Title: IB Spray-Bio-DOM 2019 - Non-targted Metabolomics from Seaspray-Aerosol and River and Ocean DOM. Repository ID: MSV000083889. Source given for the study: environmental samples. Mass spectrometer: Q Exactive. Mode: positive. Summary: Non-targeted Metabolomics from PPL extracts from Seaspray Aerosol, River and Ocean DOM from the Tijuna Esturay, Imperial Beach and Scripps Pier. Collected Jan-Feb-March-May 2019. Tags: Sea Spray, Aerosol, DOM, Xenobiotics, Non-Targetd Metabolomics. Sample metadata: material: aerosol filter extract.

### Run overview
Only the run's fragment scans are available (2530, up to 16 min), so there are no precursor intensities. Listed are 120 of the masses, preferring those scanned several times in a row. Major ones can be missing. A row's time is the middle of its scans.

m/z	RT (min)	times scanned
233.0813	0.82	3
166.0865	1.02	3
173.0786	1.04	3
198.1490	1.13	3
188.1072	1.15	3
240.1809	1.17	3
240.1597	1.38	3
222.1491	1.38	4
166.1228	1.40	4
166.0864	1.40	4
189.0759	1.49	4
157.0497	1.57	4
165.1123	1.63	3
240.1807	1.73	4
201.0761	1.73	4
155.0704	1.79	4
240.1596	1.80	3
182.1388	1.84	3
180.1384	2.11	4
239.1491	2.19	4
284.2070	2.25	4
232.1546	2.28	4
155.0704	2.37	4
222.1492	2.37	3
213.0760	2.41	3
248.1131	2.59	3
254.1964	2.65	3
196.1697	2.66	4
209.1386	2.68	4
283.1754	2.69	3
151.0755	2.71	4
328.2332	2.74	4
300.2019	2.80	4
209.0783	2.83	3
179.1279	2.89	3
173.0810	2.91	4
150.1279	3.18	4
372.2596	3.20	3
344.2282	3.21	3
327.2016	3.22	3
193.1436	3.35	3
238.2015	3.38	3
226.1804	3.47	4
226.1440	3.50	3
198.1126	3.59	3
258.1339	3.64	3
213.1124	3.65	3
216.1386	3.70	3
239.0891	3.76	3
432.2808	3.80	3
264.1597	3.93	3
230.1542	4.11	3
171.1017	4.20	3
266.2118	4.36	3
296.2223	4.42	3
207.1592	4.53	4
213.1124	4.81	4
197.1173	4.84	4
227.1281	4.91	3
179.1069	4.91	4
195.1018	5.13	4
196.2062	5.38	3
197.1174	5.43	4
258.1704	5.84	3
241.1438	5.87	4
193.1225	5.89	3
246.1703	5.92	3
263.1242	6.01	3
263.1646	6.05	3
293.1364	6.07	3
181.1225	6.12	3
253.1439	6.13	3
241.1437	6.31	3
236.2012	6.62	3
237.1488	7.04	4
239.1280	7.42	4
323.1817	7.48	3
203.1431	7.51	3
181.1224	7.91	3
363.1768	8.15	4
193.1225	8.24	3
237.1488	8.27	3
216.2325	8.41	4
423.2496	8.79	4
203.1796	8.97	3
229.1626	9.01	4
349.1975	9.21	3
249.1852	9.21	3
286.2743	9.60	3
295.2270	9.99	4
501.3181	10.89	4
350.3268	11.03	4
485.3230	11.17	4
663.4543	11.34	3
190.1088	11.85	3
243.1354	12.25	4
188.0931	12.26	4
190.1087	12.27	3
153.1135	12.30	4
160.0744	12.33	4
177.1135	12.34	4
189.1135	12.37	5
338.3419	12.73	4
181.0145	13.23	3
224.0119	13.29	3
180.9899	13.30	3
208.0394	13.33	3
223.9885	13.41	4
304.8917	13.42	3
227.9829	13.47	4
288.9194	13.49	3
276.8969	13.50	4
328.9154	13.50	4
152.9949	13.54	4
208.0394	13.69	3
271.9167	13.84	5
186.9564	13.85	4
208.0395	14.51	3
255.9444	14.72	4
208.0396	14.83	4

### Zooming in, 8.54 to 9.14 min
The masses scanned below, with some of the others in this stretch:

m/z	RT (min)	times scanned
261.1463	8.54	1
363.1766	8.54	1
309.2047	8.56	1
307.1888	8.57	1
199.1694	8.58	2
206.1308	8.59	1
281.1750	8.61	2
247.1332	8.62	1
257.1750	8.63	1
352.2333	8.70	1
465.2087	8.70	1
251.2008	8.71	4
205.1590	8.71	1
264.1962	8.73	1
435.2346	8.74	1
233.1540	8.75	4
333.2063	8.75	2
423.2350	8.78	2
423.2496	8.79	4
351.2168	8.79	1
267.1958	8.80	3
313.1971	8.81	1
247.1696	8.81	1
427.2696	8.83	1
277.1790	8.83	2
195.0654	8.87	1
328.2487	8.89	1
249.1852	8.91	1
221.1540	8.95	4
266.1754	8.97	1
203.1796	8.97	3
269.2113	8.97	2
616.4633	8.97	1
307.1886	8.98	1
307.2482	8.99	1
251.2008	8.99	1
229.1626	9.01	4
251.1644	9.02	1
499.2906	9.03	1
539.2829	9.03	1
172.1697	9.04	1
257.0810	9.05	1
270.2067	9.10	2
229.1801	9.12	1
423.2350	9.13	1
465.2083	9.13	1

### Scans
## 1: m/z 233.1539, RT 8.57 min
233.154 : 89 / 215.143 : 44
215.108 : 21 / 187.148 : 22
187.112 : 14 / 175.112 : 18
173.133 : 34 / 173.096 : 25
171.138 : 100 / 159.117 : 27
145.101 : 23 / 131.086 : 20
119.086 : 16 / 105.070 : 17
Ion formula C15H21O2+; adduct and structure open.
Annotated peaks:
105.070 = C8H9+
119.086 = C9H11+
131.086 = C10H11+
145.101 = C11H13+ (C4H8O2 lost)
159.117 = C12H15+ (C3H6O2 lost)
173.096 = C12H13O+ (C3H8O lost)
173.133 = C13H17+ (C2H4O2 lost)
175.112 = C12H15O+ (C3H6O lost)
187.112 = C13H15O+ (C2H6O lost)
187.148 = C14H19+ (CH2O2 lost)
215.143 = C15H19O+ (H2O lost)
233.154 = C15H21O2+ (precursor)

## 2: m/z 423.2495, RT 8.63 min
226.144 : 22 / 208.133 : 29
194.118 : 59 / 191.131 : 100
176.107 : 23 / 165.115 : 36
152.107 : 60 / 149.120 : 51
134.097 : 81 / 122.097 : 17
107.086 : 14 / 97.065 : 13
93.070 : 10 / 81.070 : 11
Candidate ion formulas, none certain: C22H35N2O6+ 0.72. If C22H35N2O6+: fragments: 226.144 C12H20NO3+, 208.133 C12H18NO2+, 194.118 C11H16NO2+, 176.107 C11H14NO+, 152.107 C9H14NO+, 134.097 C9H12N+, 122.097 C8H12N+, 107.086 C8H11+, 97.065 C6H9O+, 93.070 C7H9+, 81.070 C6H9+. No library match.

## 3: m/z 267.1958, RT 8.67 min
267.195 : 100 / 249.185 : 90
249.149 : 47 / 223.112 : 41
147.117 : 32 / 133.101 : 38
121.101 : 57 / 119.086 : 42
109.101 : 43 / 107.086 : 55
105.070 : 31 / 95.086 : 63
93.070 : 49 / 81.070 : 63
C16H27O3+; most likely C16H26O3 as [M+H]+. No structure assigned.
Ranked candidates for C16H26O3 [M+H]+:
9-(5-propylfuran-2-yl)nonanoic acid, CCCc1ccc(CCCCCCCCC(=O)O)o1 0.24
5-Butyl-2-furanoctanoic acid, CCCCc1ccc(CCCCCCCC(=O)O)o1 0.13
other 0.63
Annotated peaks:
81.070 = C6H9+
93.070 = C7H9+
95.086 = C7H11+
105.070 = C8H9+
107.086 = C8H11+
109.101 = C8H13+
119.086 = C9H11+
147.117 = C11H15+
249.185 = C16H25O2+ (H2O lost)
267.195 = C16H27O3+ (precursor)

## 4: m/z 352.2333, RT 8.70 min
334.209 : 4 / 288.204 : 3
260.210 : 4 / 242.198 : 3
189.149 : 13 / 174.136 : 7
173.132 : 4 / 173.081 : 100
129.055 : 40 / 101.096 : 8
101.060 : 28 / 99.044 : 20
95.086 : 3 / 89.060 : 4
C16H34NO7+; most likely C16H30O7 as [M+NH4]+. No structure assigned.
Ranked candidates for C16H30O7 [M+NH4]+:
CCCCOCCOCCOCCOC(=O)CCCC(=O)OC (in silico) 0.18
other 0.82
Annotated peaks:
99.044 = C5H7O2+
101.060 = C5H9O2+
101.096 = C6H13O+
129.055 = C6H9O3+
173.081 = C8H13O4+
173.132 = C13H17+
189.149 = C10H21O3+

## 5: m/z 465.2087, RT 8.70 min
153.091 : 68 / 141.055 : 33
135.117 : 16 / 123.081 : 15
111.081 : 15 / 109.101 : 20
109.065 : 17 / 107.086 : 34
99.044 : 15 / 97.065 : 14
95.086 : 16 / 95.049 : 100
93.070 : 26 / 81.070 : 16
Candidate ion formulas, none certain: C19H33N2O11+ 0.77. Top candidate: [M+H]+ of C19H32N2O11. If C19H33N2O11+: fragments: 153.091 C9H13O2+, 141.055 C7H9O3+, 135.117 C10H15+, 111.081 C7H11O+, 109.101 C8H13+, 109.065 C7H9O+, 107.086 C8H11+, 99.044 C5H7O2+, 97.065 C6H9O+, 95.086 C7H11+, 95.049 C6H7O+, 93.070 C7H9+, 81.070 C6H9+. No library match.

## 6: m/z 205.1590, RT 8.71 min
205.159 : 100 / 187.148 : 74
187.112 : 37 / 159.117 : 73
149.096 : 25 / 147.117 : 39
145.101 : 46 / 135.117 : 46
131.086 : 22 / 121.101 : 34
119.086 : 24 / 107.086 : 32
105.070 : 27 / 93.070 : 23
Ion formula C14H21O+; adduct and structure open.
Annotated peaks:
93.070 = C7H9+
105.070 = C8H9+
107.086 = C8H11+ (C6H10O lost)
119.086 = C9H11+ (C5H10O lost)
131.086 = C10H11+ (C4H10O lost)
135.117 = C10H15+ (C4H6O lost)
145.101 = C11H13+ (C3H8O lost)
147.117 = C11H15+ (C3H6O lost)
149.096 = C10H13O+ (C4H8 lost)
159.117 = C12H15+ (C2H6O lost)
187.148 = C14H19+ (H2O lost)
205.159 = C14H21O+ (precursor)

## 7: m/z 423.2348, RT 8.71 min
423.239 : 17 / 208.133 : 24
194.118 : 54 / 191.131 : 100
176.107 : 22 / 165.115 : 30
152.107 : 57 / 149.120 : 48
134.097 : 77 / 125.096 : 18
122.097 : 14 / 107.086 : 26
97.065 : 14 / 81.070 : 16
Low-mass fragments fit 152.107 C9H14NO+, 134.097 C9H12N+, 125.096 C8H13O+, 122.097 C8H12N+, 107.086 C8H11+, 97.065 C6H9O+, 81.070 C6H9+. Candidate ion formulas, none certain: C19H39N2O4S2+ 0.13; C18H35N2O9+ 0.12. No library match.

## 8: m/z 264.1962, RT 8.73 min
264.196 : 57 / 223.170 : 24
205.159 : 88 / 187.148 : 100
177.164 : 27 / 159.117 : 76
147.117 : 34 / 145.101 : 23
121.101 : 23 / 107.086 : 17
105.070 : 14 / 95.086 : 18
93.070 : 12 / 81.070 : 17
Ion formula C16H26NO2+; adduct and structure open.
Annotated peaks:
81.070 = C6H9+
93.070 = C7H9+
95.086 = C7H11+
105.070 = C8H9+
107.086 = C8H11+
145.101 = C11H13+
147.117 = C11H15+
159.117 = C12H15+
177.164 = C13H21+ (C3H5NO2 lost)
187.148 = C14H19+ (C2H7NO2 lost)
205.159 = C14H21O+ (C2H5NO lost)
223.170 = C14H23O2+ (C2H3N lost)
264.196 = C16H26NO2+ (precursor)

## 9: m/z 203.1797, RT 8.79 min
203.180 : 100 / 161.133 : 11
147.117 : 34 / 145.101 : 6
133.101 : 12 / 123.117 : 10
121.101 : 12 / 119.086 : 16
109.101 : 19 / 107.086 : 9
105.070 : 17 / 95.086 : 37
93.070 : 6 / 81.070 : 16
Ion formula C15H23+; adduct and structure open.
Annotated peaks:
81.070 = C6H9+
93.070 = C7H9+
95.086 = C7H11+
105.070 = C8H9+ (C7H14 lost)
107.086 = C8H11+ (C7H12 lost)
109.101 = C8H13+ (C7H10 lost)
119.086 = C9H11+ (C6H12 lost)
123.117 = C9H15+ (C6H8 lost)
145.101 = C11H13+ (C4H10 lost)
147.117 = C11H15+ (C4H8 lost)
161.133 = C12H17+ (C3H6 lost)
203.180 = C15H23+ (precursor)

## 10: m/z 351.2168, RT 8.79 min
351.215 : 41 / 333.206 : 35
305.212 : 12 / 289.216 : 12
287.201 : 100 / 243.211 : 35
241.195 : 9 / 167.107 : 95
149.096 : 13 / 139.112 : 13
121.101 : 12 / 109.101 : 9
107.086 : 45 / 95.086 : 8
Ion formula C20H31O5+; adduct and structure open.
Annotated peaks:
95.086 = C7H11+
107.086 = C8H11+
109.101 = C8H13+
139.112 = C9H15O+
149.096 = C10H13O+
167.107 = C10H15O2+
241.195 = C18H25+
243.211 = C18H27+
287.201 = C19H27O2+ (CH2O2 + H2O lost)
289.216 = C19H29O2+ (CH2O3 lost)
305.212 = C19H29O3+ (CH2O2 lost)
333.206 = C20H29O4+ (H2O lost)
351.215 = C20H31O5+ (precursor)

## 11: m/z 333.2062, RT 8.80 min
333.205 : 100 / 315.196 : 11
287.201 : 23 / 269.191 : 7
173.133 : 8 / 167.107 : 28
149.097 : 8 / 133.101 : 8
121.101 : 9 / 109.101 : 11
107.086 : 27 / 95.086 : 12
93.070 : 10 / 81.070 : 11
Ion formula C20H29O4+; adduct and structure open.
Annotated peaks:
81.070 = C6H9+
93.070 = C7H9+
95.086 = C7H11+
107.086 = C8H11+
109.101 = C8H13+
149.097 = C10H13O+
167.107 = C10H15O2+
173.133 = C13H17+
269.191 = C19H25O+ (CH2O2 + H2O lost)
287.201 = C19H27O2+ (CH2O2 lost)
315.196 = C20H27O3+ (H2O lost)
333.205 = C20H29O4+ (precursor)

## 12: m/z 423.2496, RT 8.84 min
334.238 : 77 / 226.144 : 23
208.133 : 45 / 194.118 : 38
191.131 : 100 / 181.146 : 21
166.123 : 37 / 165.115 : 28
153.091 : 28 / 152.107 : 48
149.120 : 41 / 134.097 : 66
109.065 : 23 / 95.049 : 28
Candidate ion formulas, none certain: C22H35N2O6+ 0.68. If C22H35N2O6+: fragments: 334.238 C20H32NO3+, 226.144 C12H20NO3+, 208.133 C12H18NO2+, 194.118 C11H16NO2+, 166.123 C10H16NO+, 153.091 C9H13O2+, 152.107 C9H14NO+, 134.097 C9H12N+, 109.065 C7H9O+, 95.049 C6H7O+. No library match.

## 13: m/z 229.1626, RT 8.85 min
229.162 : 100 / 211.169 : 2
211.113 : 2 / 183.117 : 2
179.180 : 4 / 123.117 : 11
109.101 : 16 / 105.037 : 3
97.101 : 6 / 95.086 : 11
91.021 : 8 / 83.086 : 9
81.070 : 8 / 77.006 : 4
Best ion formula, uncertain: C13H25OS+.
Annotated peaks:
77.006 = C2H5OS+
81.070 = C6H9+
83.086 = C6H11+
91.021 = C3H7OS+
95.086 = C7H11+
97.101 = C7H13+
105.037 = C4H9OS+
109.101 = C8H13+
123.117 = C9H15+
179.180 = C13H23+ (H2OS lost)
229.162 = C13H25OS+ (precursor)

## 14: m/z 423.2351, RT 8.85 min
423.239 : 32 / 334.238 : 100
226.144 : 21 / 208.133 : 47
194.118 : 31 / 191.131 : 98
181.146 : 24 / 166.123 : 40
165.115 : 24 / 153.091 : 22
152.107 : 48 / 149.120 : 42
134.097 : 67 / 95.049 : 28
Best ion formula, uncertain: C21H36NaO7+. The call may need more than this one scan. Much of the strong signal is not assigned to this ion.

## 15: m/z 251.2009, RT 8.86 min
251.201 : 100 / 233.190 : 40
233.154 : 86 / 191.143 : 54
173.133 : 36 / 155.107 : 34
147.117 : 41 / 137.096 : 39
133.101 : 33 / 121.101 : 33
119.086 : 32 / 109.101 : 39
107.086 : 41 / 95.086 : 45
C16H27O2+; most likely C16H26O2 as [M+H]+. No structure assigned.
Annotated peaks:
95.086 = C7H11+
107.086 = C8H11+
109.101 = C8H13+
119.086 = C9H11+
137.096 = C9H13O+
147.117 = C11H15+
155.107 = C9H15O2+ (C7H12 lost)
173.133 = C13H17+
191.143 = C13H19O+ (C3H8O lost)
233.190 = C16H25O+ (H2O lost)
251.201 = C16H27O2+ (precursor)

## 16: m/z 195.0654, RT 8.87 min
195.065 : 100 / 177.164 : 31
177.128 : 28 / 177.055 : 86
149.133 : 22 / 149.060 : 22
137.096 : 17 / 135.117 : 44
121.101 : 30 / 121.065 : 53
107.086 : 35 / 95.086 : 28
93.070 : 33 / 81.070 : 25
C10H11O4+; most likely C10H10O4 as [M+H]+. No structure assigned.
Annotated peaks:
81.070 = C6H9+
93.070 = C7H9+
95.086 = C7H11+ (C3O4 lost)
107.086 = C8H11+ (C2O4 lost)
121.065 = C8H9O+ (C2H2O3 lost)
149.060 = C9H9O2+ (CH2O2 lost)
177.055 = C10H9O3+ (H2O lost)
195.065 = C10H11O4+ (precursor)

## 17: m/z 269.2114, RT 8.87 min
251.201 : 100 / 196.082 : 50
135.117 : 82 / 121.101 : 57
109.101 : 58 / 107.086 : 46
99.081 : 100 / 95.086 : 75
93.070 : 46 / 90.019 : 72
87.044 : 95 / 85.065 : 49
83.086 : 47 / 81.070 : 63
Ion formula C16H29O3+; adduct and structure open.
Annotated peaks:
81.070 = C6H9+
83.086 = C6H11+
85.065 = C5H9O+
87.044 = C4H7O2+
93.070 = C7H9+
95.086 = C7H11+
99.081 = C6H11O+
107.086 = C8H11+
109.101 = C8H13+
135.117 = C10H15+
251.201 = C16H27O2+ (H2O lost)

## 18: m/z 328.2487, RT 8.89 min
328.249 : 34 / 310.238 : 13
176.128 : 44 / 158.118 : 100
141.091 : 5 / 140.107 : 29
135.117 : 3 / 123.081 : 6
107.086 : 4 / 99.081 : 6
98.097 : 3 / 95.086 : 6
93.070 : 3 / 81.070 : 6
Level 3: C18H33NO4 | [M+H]+ | CC(C)CC1NC(=O)CCCCCCCC(C)OC(=O)CC1O or isomer.
Annotated peaks:
107.086 = C8H11+
135.117 = C10H15+
140.107 = C8H14NO+
158.118 = C8H16NO2+
176.128 = C8H18NO3+
310.238 = C18H32NO3+ (H2O lost)
328.249 = C18H34NO4+ (precursor)

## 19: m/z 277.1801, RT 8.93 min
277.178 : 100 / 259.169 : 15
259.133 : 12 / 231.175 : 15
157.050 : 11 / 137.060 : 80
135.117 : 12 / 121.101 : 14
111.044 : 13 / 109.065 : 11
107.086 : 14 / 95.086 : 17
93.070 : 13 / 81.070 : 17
Precursor loses H2O to 259.169, CH2O2 to 231.175. Low-mass fragments fit 137.060 C8H9O2+, 135.117 C10H15+, 111.044 C6H7O2+, 109.065 C7H9O+, 107.086 C8H11+, 95.086 C7H11+, 93.070 C7H9+, 81.070 C6H9+. Formula: undetermined. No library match.

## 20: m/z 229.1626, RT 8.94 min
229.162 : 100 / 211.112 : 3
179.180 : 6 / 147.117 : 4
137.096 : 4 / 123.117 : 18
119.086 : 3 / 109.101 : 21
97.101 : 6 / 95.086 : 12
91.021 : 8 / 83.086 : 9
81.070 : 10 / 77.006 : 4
C13H25OS+; most likely C13H24OS as [M+H]+. No structure assigned.
Annotated peaks:
77.006 = C2H5OS+
81.070 = C6H9+
83.086 = C6H11+
91.021 = C3H7OS+
95.086 = C7H11+
97.101 = C7H13+
109.101 = C8H13+
119.086 = C9H11+
123.117 = C9H15+
137.096 = C9H13O+
147.117 = C11H15+
179.180 = C13H23+ (H2OS lost)
229.162 = C13H25OS+ (precursor)

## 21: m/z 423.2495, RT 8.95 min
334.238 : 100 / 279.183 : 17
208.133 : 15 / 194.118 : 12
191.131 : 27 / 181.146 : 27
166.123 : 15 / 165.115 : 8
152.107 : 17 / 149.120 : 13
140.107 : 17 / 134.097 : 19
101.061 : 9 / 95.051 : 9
Low-mass fragments fit 166.123 C10H16NO+, 152.107 C9H14NO+, 140.107 C8H14NO+, 134.097 C9H12N+. Candidate ion formulas, none certain: C22H35N2O6+ 0.46. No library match.

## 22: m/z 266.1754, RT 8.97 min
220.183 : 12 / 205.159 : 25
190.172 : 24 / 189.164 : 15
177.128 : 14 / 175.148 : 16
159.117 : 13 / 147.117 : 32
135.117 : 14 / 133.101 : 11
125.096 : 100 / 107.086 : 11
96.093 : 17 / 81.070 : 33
Ion formula C15H24NO3+; adduct and structure open.
Annotated peaks:
81.070 = C6H9+
107.086 = C8H11+
125.096 = C8H13O+
135.117 = C10H15+
147.117 = C11H15+
159.117 = C12H15+
175.148 = C13H19+ (C2H5NO3 lost)
177.128 = C12H17O+ (C3H7NO2 lost)
189.164 = C14H21+ (CH3NO3 lost)
190.172 = C14H22+•
205.159 = C14H21O+ (CH3NO2 lost)

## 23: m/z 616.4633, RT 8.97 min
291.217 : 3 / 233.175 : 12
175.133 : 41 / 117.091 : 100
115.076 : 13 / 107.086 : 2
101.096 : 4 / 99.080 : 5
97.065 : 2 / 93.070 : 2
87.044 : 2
[M+NH4]+ of C30H62O11: PPG (10), CC(O)COC(C)COC(C)COC(C)COC(C)COC(C)COC(C)COC(C)COC(C)COC(C)CO, or an isomer much like it. Likely class: Organooxygen compounds.
Ranked candidates for C30H62O11 [M+NH4]+:
PPG (10), CC(O)COC(C)COC(C)COC(C)COC(C)COC(C)COC(C)COC(C)COC(C)COC(C)CO 0.47
CC(O)COC(C)COC(C)COC(C)COC(C)COCC(C)OCC(C)OCC(C)OCC(C)OCC(C)O 0.10
other 0.43
Annotated peaks:
99.080 = C6H11O+
115.076 = C6H11O2+
117.091 = C6H13O2+
175.133 = C9H19O3+
233.175 = C12H25O4+

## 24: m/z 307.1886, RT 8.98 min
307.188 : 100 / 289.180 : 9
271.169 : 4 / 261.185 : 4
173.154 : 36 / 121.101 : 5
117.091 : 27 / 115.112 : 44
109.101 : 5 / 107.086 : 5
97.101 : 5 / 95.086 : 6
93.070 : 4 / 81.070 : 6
Best ion formula, uncertain: C16H28NaO4+. This ion alone may not settle the call.
Annotated peaks:
81.070 = C6H9+
93.070 = C7H9+
95.086 = C7H11+
97.101 = C7H13+
107.086 = C8H11+
109.101 = C8H13+
115.112 = C7H15O+
117.091 = C6H13O2+
173.154 = C10H21O2+
307.188 = C16H28NaO4+ (precursor)

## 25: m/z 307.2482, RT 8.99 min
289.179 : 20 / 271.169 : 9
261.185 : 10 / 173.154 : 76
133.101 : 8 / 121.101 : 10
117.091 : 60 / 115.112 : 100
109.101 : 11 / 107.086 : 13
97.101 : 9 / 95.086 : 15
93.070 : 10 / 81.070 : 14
C16H35O5+; most likely C16H34O5 as [M+H]+. No structure assigned. Likely class: Organooxygen compounds.
Annotated peaks:
81.070 = C6H9+
93.070 = C7H9+
95.086 = C7H11+
97.101 = C7H13+
107.086 = C8H11+
109.101 = C8H13+
115.112 = C7H15O+
117.091 = C6H13O2+
173.154 = C10H21O2+

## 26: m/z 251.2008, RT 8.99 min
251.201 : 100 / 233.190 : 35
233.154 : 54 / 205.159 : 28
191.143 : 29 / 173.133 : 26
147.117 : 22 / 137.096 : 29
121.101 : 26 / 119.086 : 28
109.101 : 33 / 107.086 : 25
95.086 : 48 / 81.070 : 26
Ion formula C16H27O2+; adduct and structure open.
Annotated peaks:
81.070 = C6H9+
95.086 = C7H11+
107.086 = C8H11+
109.101 = C8H13+
119.086 = C9H11+
137.096 = C9H13O+
147.117 = C11H15+
173.133 = C13H17+
191.143 = C13H19O+ (C3H8O lost)
205.159 = C14H21O+ (C2H6O lost)
233.190 = C16H25O+ (H2O lost)
251.201 = C16H27O2+ (precursor)

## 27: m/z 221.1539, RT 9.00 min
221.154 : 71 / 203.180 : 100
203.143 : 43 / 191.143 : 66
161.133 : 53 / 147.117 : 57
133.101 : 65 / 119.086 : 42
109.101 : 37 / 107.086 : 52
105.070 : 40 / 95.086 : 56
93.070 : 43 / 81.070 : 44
Ion formula C14H21O2+; adduct and structure open.
Annotated peaks:
81.070 = C6H9+
93.070 = C7H9+
95.086 = C7H11+
105.070 = C8H9+
107.086 = C8H11+
109.101 = C8H13+
119.086 = C9H11+
147.117 = C11H15+ (C3H6O2 lost)
161.133 = C12H17+ (C2H4O2 lost)
191.143 = C13H19O+ (CH2O lost)
203.143 = C14H19O+ (H2O lost)
221.154 = C14H21O2+ (precursor)

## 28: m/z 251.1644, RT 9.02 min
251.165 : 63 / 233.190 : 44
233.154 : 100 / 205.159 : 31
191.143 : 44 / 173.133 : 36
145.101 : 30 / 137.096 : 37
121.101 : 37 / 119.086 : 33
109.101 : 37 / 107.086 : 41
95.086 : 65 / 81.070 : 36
C15H23O3+; most likely C15H22O3 as [M+H]+. No structure assigned.
Annotated peaks:
81.070 = C6H9+
95.086 = C7H11+
107.086 = C8H11+
109.101 = C8H13+
119.086 = C9H11+
137.096 = C9H13O+
145.101 = C11H13+
173.133 = C13H17+ (C2H6O3 lost)
191.143 = C13H19O+ (C2H4O2 lost)
205.159 = C14H21O+ (CH2O2 lost)
233.154 = C15H21O2+ (H2O lost)
251.165 = C15H23O3+ (precursor)

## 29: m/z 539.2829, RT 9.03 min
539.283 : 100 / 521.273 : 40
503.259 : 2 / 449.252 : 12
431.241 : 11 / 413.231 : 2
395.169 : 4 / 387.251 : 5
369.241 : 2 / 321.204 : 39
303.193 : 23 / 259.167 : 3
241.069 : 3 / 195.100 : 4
C26H44NaO10+; most likely C26H44O10 as [M+Na]+. No structure assigned.
Annotated peaks:
195.100 = C9H16NaO3+
241.069 = C9H14NaO6+
259.167 = C15H24NaO2+
303.193 = C17H28NaO3+
321.204 = C17H30NaO4+
369.241 = C22H34NaO3+
387.251 = C22H36NaO4+
431.241 = C23H36NaO6+
449.252 = C23H38NaO7+ (C3H6O3 lost)
521.273 = C26H42NaO9+ (H2O lost)
539.283 = C26H44NaO10+ (precursor)

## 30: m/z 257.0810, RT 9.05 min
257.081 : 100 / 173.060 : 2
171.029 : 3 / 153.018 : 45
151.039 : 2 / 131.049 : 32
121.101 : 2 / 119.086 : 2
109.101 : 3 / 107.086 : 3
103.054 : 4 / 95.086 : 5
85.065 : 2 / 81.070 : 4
Tentative: Pinocembrin (C15H12O4, [M+H]+), O=C1CC(c2ccccc2)Oc2cc(O)cc(O)c21, or a close isomer. Class: Flavonoids.
Annotated peaks:
103.054 = C8H7+
131.049 = C9H7O+
151.039 = C8H7O3+
153.018 = C7H5O4+
173.060 = C11H9O2+ (C4H4O2 lost)
257.081 = C15H13O4+ (precursor)

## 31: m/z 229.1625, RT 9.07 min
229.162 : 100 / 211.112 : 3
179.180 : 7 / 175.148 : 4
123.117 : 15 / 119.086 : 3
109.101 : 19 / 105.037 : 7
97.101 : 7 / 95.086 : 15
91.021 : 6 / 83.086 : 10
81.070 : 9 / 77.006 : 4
C13H25OS+; most likely C13H24OS as [M+H]+. No structure assigned.
Annotated peaks:
77.006 = C2H5OS+
81.070 = C6H9+
83.086 = C6H11+
91.021 = C3H7OS+
95.086 = C7H11+
97.101 = C7H13+
105.037 = C4H9OS+
109.101 = C8H13+
119.086 = C9H11+
123.117 = C9H15+
175.148 = C13H19+
179.180 = C13H23+ (H2OS lost)
229.162 = C13H25OS+ (precursor)

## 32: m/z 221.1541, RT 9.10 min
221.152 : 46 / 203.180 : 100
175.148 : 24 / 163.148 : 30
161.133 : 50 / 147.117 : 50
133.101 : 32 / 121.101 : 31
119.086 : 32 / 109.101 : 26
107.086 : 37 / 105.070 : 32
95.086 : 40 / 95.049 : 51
Ion formula C14H21O2+; adduct and structure open.
Annotated peaks:
95.049 = C6H7O+
95.086 = C7H11+
105.070 = C8H9+
107.086 = C8H11+
109.101 = C8H13+
119.086 = C9H11+
147.117 = C11H15+ (C3H6O2 lost)
161.133 = C12H17+ (C2H4O2 lost)
163.148 = C12H19+ (C2H2O2 lost)
175.148 = C13H19+ (CH2O2 lost)
221.152 = C14H21O2+ (precursor)

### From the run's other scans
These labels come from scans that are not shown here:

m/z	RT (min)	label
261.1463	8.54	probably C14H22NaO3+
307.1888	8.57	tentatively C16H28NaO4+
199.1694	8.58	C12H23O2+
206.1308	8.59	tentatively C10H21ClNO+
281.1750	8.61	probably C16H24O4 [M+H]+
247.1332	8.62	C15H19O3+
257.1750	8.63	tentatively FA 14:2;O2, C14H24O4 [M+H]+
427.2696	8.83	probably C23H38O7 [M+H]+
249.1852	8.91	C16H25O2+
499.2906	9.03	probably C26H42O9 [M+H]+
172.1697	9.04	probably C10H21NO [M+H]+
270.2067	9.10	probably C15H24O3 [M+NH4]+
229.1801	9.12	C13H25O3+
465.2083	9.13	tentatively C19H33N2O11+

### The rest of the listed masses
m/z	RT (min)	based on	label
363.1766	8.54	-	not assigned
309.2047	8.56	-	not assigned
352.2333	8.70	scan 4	probably C16H30O7 [M+NH4]+
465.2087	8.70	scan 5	not assigned
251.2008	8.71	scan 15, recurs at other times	probably C16H26O2 [M+H]+ (perhaps background, or a peak's tail)
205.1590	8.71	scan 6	C14H21O+
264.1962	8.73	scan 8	C16H26NO2+
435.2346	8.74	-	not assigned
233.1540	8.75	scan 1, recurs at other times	C15H21O2+ (perhaps background, or a peak's tail)
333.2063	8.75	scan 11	C20H29O4+
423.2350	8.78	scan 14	tentatively C21H36NaO7+ (the spectrum may be mixed)
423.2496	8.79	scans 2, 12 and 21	not assigned
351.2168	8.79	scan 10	C20H31O5+
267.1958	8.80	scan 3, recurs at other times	probably C16H26O3 [M+H]+ (perhaps background, or a peak's tail)
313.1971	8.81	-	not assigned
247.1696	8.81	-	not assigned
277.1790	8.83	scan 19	not assigned
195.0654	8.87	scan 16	probably C10H10O4 [M+H]+
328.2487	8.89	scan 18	tentatively CC(C)CC1NC(=O)CCCCCCCC(C)OC(=O)CC1O or an isomer, C18H33NO4 [M+H]+
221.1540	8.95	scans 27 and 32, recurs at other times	C14H21O2+ (perhaps background, or a peak's tail)
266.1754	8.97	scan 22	C15H24NO3+
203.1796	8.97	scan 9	C15H23+
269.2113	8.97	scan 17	C16H29O3+
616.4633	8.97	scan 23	PPG (10) or an isomer, C30H62O11 [M+NH4]+, usually a lab contaminant
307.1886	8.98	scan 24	tentatively C16H28NaO4+
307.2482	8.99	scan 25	probably C16H34O5 [M+H]+
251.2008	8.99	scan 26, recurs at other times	C16H27O2+ (perhaps background, or a peak's tail)
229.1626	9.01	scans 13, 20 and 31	probably C13H24OS [M+H]+
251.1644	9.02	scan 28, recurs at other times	probably C15H22O3 [M+H]+ (perhaps background, or a peak's tail)
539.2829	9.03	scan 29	probably C26H44O10 [M+Na]+
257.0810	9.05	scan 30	tentatively Pinocembrin or an isomer, C15H12O4 [M+H]+
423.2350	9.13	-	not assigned